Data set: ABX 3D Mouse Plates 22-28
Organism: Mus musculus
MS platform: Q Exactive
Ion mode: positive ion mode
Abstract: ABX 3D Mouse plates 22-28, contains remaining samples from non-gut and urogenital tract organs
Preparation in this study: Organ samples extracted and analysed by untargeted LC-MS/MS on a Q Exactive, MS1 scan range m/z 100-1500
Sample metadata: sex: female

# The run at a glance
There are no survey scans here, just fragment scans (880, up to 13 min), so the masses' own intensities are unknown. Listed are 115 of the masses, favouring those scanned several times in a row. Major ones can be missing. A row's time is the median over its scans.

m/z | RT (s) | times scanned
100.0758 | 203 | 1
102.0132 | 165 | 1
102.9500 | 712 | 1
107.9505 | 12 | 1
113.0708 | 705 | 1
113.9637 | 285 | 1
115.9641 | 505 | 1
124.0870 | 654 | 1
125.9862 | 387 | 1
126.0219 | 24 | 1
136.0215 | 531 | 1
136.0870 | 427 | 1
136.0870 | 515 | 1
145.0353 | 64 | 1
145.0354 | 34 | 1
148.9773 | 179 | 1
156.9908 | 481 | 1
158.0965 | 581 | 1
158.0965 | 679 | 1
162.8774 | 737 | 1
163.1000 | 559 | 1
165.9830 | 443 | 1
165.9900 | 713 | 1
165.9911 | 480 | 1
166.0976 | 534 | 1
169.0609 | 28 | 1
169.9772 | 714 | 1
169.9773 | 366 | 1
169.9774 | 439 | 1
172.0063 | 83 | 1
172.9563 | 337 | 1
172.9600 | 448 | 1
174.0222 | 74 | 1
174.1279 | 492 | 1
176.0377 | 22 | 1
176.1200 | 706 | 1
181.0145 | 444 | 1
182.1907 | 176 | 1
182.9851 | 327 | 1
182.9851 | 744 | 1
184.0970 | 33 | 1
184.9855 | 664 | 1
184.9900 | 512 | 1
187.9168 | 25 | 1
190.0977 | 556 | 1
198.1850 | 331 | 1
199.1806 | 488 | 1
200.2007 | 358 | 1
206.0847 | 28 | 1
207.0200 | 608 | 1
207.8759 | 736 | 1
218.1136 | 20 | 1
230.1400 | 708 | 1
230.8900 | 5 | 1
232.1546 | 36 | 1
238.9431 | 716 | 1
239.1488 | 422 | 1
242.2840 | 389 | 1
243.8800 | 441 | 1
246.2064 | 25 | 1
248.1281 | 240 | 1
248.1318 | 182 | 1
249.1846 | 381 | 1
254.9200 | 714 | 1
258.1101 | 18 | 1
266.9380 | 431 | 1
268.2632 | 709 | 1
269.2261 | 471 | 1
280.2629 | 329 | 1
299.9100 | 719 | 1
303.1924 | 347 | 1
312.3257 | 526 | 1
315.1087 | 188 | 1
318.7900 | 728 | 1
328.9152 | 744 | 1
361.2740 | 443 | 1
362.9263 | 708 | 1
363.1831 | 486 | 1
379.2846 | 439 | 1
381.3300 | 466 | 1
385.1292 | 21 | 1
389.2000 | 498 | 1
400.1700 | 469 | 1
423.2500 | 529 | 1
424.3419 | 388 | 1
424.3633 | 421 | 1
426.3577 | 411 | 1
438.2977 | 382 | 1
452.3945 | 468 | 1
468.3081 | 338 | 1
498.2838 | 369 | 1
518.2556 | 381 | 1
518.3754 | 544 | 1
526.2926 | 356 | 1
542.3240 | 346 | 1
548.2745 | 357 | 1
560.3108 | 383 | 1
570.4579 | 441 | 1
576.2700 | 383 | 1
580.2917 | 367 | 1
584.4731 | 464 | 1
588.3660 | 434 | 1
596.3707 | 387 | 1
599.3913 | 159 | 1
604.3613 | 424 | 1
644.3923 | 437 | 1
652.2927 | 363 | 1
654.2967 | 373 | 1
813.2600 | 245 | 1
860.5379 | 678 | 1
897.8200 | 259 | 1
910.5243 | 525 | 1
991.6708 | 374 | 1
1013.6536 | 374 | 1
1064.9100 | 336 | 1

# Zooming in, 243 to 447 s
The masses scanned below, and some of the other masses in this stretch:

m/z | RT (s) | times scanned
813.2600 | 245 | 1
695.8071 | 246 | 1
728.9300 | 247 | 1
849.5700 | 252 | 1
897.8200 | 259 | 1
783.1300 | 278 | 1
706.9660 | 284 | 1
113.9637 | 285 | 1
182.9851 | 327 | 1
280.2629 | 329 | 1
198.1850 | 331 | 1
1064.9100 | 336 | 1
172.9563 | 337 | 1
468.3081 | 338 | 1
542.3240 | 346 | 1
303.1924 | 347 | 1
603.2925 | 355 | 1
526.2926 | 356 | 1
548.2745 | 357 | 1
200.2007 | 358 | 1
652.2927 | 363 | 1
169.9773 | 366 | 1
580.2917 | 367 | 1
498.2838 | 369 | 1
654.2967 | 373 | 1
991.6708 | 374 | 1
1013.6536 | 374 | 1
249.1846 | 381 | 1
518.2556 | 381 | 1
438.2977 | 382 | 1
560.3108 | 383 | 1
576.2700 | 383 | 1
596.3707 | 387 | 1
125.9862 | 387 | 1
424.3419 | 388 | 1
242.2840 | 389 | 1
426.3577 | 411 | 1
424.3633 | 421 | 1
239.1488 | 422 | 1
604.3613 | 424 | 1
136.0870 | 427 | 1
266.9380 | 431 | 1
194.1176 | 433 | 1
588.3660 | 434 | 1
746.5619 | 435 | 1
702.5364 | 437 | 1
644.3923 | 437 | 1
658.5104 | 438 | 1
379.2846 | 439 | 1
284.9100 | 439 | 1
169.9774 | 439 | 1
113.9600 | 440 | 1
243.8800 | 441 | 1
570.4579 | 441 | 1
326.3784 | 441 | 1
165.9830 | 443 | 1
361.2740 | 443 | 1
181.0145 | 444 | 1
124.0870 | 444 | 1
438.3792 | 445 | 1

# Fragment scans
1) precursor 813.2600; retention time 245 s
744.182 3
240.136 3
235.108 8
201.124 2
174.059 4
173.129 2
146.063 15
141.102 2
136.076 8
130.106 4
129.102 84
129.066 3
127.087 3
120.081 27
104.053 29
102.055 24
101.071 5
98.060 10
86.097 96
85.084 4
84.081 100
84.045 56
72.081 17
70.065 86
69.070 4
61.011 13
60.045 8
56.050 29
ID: Fragments with one fitting formula: 129.102 C6H13N2O+, 86.097 C5H12N+, 84.081 C5H10N+, 84.045 C4H6NO+, 70.065 C4H8N+. Commonly read as 86.097 (leucine or isoleucine immonium), 84.081 (lysine or pipecolate immonium), 84.045 (glutamate or glutamine fragment), though other structures fit. Formula: undetermined. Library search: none.

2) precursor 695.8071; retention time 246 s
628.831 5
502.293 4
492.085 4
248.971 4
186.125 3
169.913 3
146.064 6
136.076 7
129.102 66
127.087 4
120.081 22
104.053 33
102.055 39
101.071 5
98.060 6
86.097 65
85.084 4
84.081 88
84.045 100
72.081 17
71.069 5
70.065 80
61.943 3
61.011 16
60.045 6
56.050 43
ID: Fragments with one fitting formula: 129.102 C6H13N2O+, 86.097 C5H12N+, 84.081 C5H10N+, 84.045 C4H6NO+, 70.065 C4H8N+. Commonly read as 86.097 (leucine or isoleucine immonium), 84.081 (lysine or pipecolate immonium), 84.045 (glutamate or glutamine fragment), though other structures fit. Formula: undetermined. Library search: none.

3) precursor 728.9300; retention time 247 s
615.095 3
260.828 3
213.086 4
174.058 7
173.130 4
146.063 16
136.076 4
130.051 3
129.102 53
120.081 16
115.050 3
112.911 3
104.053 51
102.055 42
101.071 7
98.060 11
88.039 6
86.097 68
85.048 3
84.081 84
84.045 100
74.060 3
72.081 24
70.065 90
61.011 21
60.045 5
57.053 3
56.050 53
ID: Fragments with one fitting formula: 86.097 C5H12N+, 84.081 C5H10N+, 84.045 C4H6NO+, 70.065 C4H8N+, 56.050 C3H6N+. Commonly read as 86.097 (leucine or isoleucine immonium), 84.081 (lysine or pipecolate immonium), 84.045 (glutamate or glutamine fragment), though other structures fit. Formula: undetermined. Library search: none.

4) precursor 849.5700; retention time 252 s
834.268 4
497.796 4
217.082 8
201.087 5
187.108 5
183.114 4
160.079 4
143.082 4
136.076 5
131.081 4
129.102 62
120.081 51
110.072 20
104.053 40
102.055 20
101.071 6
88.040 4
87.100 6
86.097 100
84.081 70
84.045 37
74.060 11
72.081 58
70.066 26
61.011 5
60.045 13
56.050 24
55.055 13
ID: Fragments with one fitting formula: 129.102 C6H13N2O+, 120.081 C8H10N+, 86.097 C5H12N+, 84.081 C5H10N+, 72.081 C4H10N+. Commonly read as 120.081 (phenylalanine immonium), 86.097 (leucine or isoleucine immonium), 84.081 (lysine or pipecolate immonium), though other structures fit. Formula: undetermined. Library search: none.

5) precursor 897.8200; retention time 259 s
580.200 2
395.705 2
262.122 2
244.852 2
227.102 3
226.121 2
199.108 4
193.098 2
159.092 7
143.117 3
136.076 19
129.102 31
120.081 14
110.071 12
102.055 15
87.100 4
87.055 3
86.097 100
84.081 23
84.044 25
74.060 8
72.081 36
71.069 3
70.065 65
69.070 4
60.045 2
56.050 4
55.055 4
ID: Fragments with one fitting formula: 129.102 C6H13N2O+, 86.097 C5H12N+, 84.044 C4H6NO+, 72.081 C4H10N+, 70.065 C4H8N+. Commonly read as 86.097 (leucine or isoleucine immonium), 84.044 (glutamate or glutamine fragment), 70.065 (proline immonium), though other structures fit. Formula: undetermined. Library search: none.

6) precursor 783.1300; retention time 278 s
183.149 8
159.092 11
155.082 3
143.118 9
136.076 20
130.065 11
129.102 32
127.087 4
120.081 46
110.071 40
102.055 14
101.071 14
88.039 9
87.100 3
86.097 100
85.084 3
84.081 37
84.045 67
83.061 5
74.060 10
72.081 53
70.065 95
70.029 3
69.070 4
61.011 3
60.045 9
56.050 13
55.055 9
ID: Fragments with one fitting formula: 120.081 C8H10N+, 86.097 C5H12N+, 84.045 C4H6NO+, 72.081 C4H10N+, 70.065 C4H8N+. Commonly read as 120.081 (phenylalanine immonium), 86.097 (leucine or isoleucine immonium), 84.045 (glutamate or glutamine fragment), though other structures fit. Formula: undetermined. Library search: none.

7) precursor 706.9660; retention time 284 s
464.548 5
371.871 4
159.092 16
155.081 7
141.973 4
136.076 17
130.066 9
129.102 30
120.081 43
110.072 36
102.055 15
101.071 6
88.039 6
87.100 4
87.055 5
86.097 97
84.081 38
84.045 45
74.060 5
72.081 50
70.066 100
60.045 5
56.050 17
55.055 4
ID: Fragments with one fitting formula: 120.081 C8H10N+, 86.097 C5H12N+, 84.045 C4H6NO+, 72.081 C4H10N+, 70.066 C4H8N+. Commonly read as 120.081 (phenylalanine immonium), 86.097 (leucine or isoleucine immonium), 84.045 (glutamate or glutamine fragment), though other structures fit. Formula: undetermined. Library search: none.

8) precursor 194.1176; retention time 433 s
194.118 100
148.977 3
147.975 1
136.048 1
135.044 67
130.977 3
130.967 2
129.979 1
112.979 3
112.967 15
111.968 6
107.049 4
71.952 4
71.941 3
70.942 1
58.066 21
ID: Neutral losses: C3H9N to 135.044. Assigned product ions: 135.044 C8H7O2+, 107.049 C7H7O+, 58.066 C3H8N+. Tentatively (4-carboxyphenyl)methyl-trimethylazanium, C[N+](C)(C)Cc1ccc(C(=O)O)cc1 (C11H16NO2, [M]+).
Structure candidates for C11H16NO2 [M]+, most likely first:
(4-carboxyphenyl)methyl-trimethylazanium, C[N+](C)(C)Cc1ccc(C(=O)O)cc1: 53%
not listed: 47%

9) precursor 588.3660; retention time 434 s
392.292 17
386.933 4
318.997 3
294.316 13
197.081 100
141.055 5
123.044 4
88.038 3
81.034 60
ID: Best ion formula, uncertain: C30H55NO8P+. This ion alone may not settle the call.

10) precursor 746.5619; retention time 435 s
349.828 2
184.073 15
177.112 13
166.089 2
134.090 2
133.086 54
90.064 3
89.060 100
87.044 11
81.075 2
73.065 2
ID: Best ion formula, uncertain: C37H80NO13+. Class: Organooxygen compounds.
Structure candidates for C37H76O13 [M+NH4]+, most likely first:
CCCCCCCCCCCCCOCCOCCOCCOCCOCCOCCOCCOCCOCCOCCOCCOCCO: 16%
CCCCCCCCCCCC(C)OCCOCCOCCOCCOCCOCCOCCOCCOCCOCCOCCOCCO (in silico): 6%
not listed: 78%

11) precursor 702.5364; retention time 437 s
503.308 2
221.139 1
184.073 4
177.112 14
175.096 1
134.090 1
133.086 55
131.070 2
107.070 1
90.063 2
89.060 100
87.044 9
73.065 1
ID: Best ion formula, uncertain: C35H76NO12+.
Structure candidates for C35H72O12 [M+NH4]+, most likely first:
CCCCCCCCCCCCCOCCOCCOCCOCCOCCOCCOCCOCCOCCOCCOCCO: 41%
not listed: 59%

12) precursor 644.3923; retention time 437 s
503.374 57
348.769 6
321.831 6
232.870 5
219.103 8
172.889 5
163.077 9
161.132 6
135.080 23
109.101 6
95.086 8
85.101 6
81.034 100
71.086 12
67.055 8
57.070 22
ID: Neutral losses: C2H8NO4P to 503.374. Best ion formula, uncertain: C33H59NO9P+. A better scan would help confirm this.

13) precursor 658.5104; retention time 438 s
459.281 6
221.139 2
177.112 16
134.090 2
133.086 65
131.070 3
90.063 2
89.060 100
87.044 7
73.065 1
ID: C33H72NO11+; most likely C33H68O11 as [M+NH4]+. No structure assigned. Class: Organooxygen compounds.
Structure candidates for C33H68O11 [M+NH4]+, most likely first:
C13-Alcohol-10-ethoxylate, CCCCCCCCCCCCCOCCOCCOCCOCCOCCOCCOCCOCCOCCOCCO: 23%
CCCCCCCCCCCC(C)OCCOCCOCCOCCOCCOCCOCCOCCOCCOCCO: 20%
CC(C)CCCCCCCCCCOCCOCCOCCOCCOCCOCCOCCOCCOCCOCCO: 5%
not listed: 52%

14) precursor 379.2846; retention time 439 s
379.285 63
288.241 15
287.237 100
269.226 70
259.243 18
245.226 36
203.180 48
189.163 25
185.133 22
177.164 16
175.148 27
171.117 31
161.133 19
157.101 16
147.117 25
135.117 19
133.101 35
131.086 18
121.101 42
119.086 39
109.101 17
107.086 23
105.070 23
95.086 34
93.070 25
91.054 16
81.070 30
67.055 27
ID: C23H39O4+; most likely C23H38O4 as [M+H]+. No structure assigned. Class: Glycerolipids.

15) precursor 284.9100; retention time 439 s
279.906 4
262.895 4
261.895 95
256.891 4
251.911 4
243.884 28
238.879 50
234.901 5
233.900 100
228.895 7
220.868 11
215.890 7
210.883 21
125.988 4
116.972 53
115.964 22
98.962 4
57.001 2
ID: Likely inorganic or metal-containing ion.

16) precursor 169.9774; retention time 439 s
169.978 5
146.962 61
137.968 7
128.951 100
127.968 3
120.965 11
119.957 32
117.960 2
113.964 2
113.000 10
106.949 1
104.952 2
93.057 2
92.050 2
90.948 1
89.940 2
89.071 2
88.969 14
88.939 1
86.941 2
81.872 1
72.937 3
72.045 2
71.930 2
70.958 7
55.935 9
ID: Likely inorganic or metal-containing ion.

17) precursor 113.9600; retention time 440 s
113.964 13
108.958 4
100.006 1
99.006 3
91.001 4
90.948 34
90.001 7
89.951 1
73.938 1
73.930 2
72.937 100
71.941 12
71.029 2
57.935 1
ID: Likely inorganic or metal-containing ion.

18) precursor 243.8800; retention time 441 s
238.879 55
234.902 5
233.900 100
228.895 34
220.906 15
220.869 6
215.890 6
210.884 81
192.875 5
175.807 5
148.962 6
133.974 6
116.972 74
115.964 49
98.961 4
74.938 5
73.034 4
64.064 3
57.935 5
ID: Likely inorganic or metal-containing ion.

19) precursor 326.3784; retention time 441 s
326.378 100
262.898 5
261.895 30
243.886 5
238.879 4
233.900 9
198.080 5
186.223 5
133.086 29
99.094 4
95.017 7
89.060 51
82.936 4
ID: Best ion formula, uncertain: C22H48N+. A better scan would help confirm this. Much of the strong signal is not assigned to this ion.

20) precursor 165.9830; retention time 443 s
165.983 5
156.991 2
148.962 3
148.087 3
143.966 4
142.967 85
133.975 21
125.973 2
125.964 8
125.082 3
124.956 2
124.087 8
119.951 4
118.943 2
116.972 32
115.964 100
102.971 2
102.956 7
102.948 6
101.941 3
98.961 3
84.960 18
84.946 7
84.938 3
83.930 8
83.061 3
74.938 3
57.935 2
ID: Likely inorganic or metal-containing ion.

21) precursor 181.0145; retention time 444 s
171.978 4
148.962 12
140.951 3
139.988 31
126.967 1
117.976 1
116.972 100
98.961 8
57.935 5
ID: Likely inorganic or metal-containing ion.

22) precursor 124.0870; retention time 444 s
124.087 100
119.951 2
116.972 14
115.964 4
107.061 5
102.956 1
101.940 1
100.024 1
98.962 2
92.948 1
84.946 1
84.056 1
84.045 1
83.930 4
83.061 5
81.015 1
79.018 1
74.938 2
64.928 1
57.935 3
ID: Neutral losses: NH3 to 107.061. The ion is C6H10N3+.

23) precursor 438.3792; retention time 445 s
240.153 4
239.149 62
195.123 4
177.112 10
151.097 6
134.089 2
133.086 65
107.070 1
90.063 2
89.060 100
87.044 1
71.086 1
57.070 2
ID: C23H52NO6+; most likely C23H48O6 as [M+NH4]+. No structure assigned. Class: Organooxygen compounds.
Structure candidates for C23H48O6 [M+NH4]+, most likely first:
2-[2-[2-[2-(2-tridecoxyethoxy)ethoxy]ethoxy]ethoxy]ethanol, CCCCCCCCCCCCCOCCOCCOCCOCCOCCO: 20%
CCCCCCCCCCCC(C)OCCOCCOCCOCCOCCO (in silico): 11%
not listed: 69%

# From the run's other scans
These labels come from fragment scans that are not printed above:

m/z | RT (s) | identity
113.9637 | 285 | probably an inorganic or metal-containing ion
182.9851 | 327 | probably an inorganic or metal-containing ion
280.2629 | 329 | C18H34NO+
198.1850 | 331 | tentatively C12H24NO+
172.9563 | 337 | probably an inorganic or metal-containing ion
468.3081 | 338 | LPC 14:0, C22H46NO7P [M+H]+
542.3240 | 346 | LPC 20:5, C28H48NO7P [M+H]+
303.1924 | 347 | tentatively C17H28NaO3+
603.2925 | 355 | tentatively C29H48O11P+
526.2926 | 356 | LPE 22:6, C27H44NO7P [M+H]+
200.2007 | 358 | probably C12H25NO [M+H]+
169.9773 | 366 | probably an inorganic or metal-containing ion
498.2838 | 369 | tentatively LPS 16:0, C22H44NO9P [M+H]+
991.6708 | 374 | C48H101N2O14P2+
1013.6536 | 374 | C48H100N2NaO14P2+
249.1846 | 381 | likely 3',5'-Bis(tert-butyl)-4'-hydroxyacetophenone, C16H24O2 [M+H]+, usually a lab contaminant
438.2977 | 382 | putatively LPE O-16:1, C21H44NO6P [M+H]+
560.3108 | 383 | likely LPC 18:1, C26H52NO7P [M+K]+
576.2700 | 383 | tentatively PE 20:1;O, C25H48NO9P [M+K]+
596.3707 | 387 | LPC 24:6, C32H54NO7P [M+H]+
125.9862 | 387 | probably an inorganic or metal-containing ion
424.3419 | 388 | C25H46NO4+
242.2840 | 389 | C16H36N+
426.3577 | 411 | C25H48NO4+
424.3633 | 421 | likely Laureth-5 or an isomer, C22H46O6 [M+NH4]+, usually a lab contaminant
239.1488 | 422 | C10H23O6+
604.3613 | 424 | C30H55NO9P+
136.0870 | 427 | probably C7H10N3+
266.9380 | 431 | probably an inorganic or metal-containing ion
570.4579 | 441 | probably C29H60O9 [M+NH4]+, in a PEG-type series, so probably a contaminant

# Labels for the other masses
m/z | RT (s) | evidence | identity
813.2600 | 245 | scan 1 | unlabelled
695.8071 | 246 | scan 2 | unlabelled
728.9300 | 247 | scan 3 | unlabelled
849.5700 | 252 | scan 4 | unlabelled
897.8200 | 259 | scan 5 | unlabelled
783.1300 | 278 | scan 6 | unlabelled
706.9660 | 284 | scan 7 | unlabelled
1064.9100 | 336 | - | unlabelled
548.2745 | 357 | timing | probably [M+Na]+ of the molecule that gives 526.2926 (LPE 22:6)
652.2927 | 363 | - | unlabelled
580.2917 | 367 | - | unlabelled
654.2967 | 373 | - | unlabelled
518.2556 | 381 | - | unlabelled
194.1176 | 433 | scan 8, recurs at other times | tentatively (4-carboxyphenyl)methyl-trimethylazanium, C11H16NO2 [M]+, usually a lab contaminant (perhaps background, or a peak's tail)
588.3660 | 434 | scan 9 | tentatively C30H55NO8P+
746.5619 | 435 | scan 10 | tentatively C37H80NO13+
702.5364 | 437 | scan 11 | tentatively C35H76NO12+
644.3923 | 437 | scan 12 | tentatively C33H59NO9P+
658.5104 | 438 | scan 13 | probably C33H68O11 [M+NH4]+
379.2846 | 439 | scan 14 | probably C23H38O4 [M+H]+
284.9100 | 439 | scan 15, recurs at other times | probably an inorganic or metal-containing ion (perhaps background, or a peak's tail)
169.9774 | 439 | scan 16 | probably an inorganic or metal-containing ion
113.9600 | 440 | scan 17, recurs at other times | probably an inorganic or metal-containing ion (perhaps background, or a peak's tail)
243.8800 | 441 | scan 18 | probably an inorganic or metal-containing ion
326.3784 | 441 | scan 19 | tentatively C22H48N+ (the spectrum may be mixed)
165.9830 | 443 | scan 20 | probably an inorganic or metal-containing ion
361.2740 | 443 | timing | probably [M+H-H2O]+ of the molecule that gives 379.2846 (C23H38O4)
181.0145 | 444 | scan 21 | probably an inorganic or metal-containing ion
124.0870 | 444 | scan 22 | probably C6H10N3+
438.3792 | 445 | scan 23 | probably C23H48O6 [M+NH4]+, in a PEG-type series, so probably a contaminant

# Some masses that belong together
- At 356 s, 2 masses probably come from one molecule, LPE 22:6 (C27H44NO7P): 526.2926 [M+H]+ and 548.2745 [M+Na]+.
- At 439 s, 2 masses probably come from one molecule, C23H38O4: 379.2846 [M+H]+ and 361.2740 [M+H-H2O]+.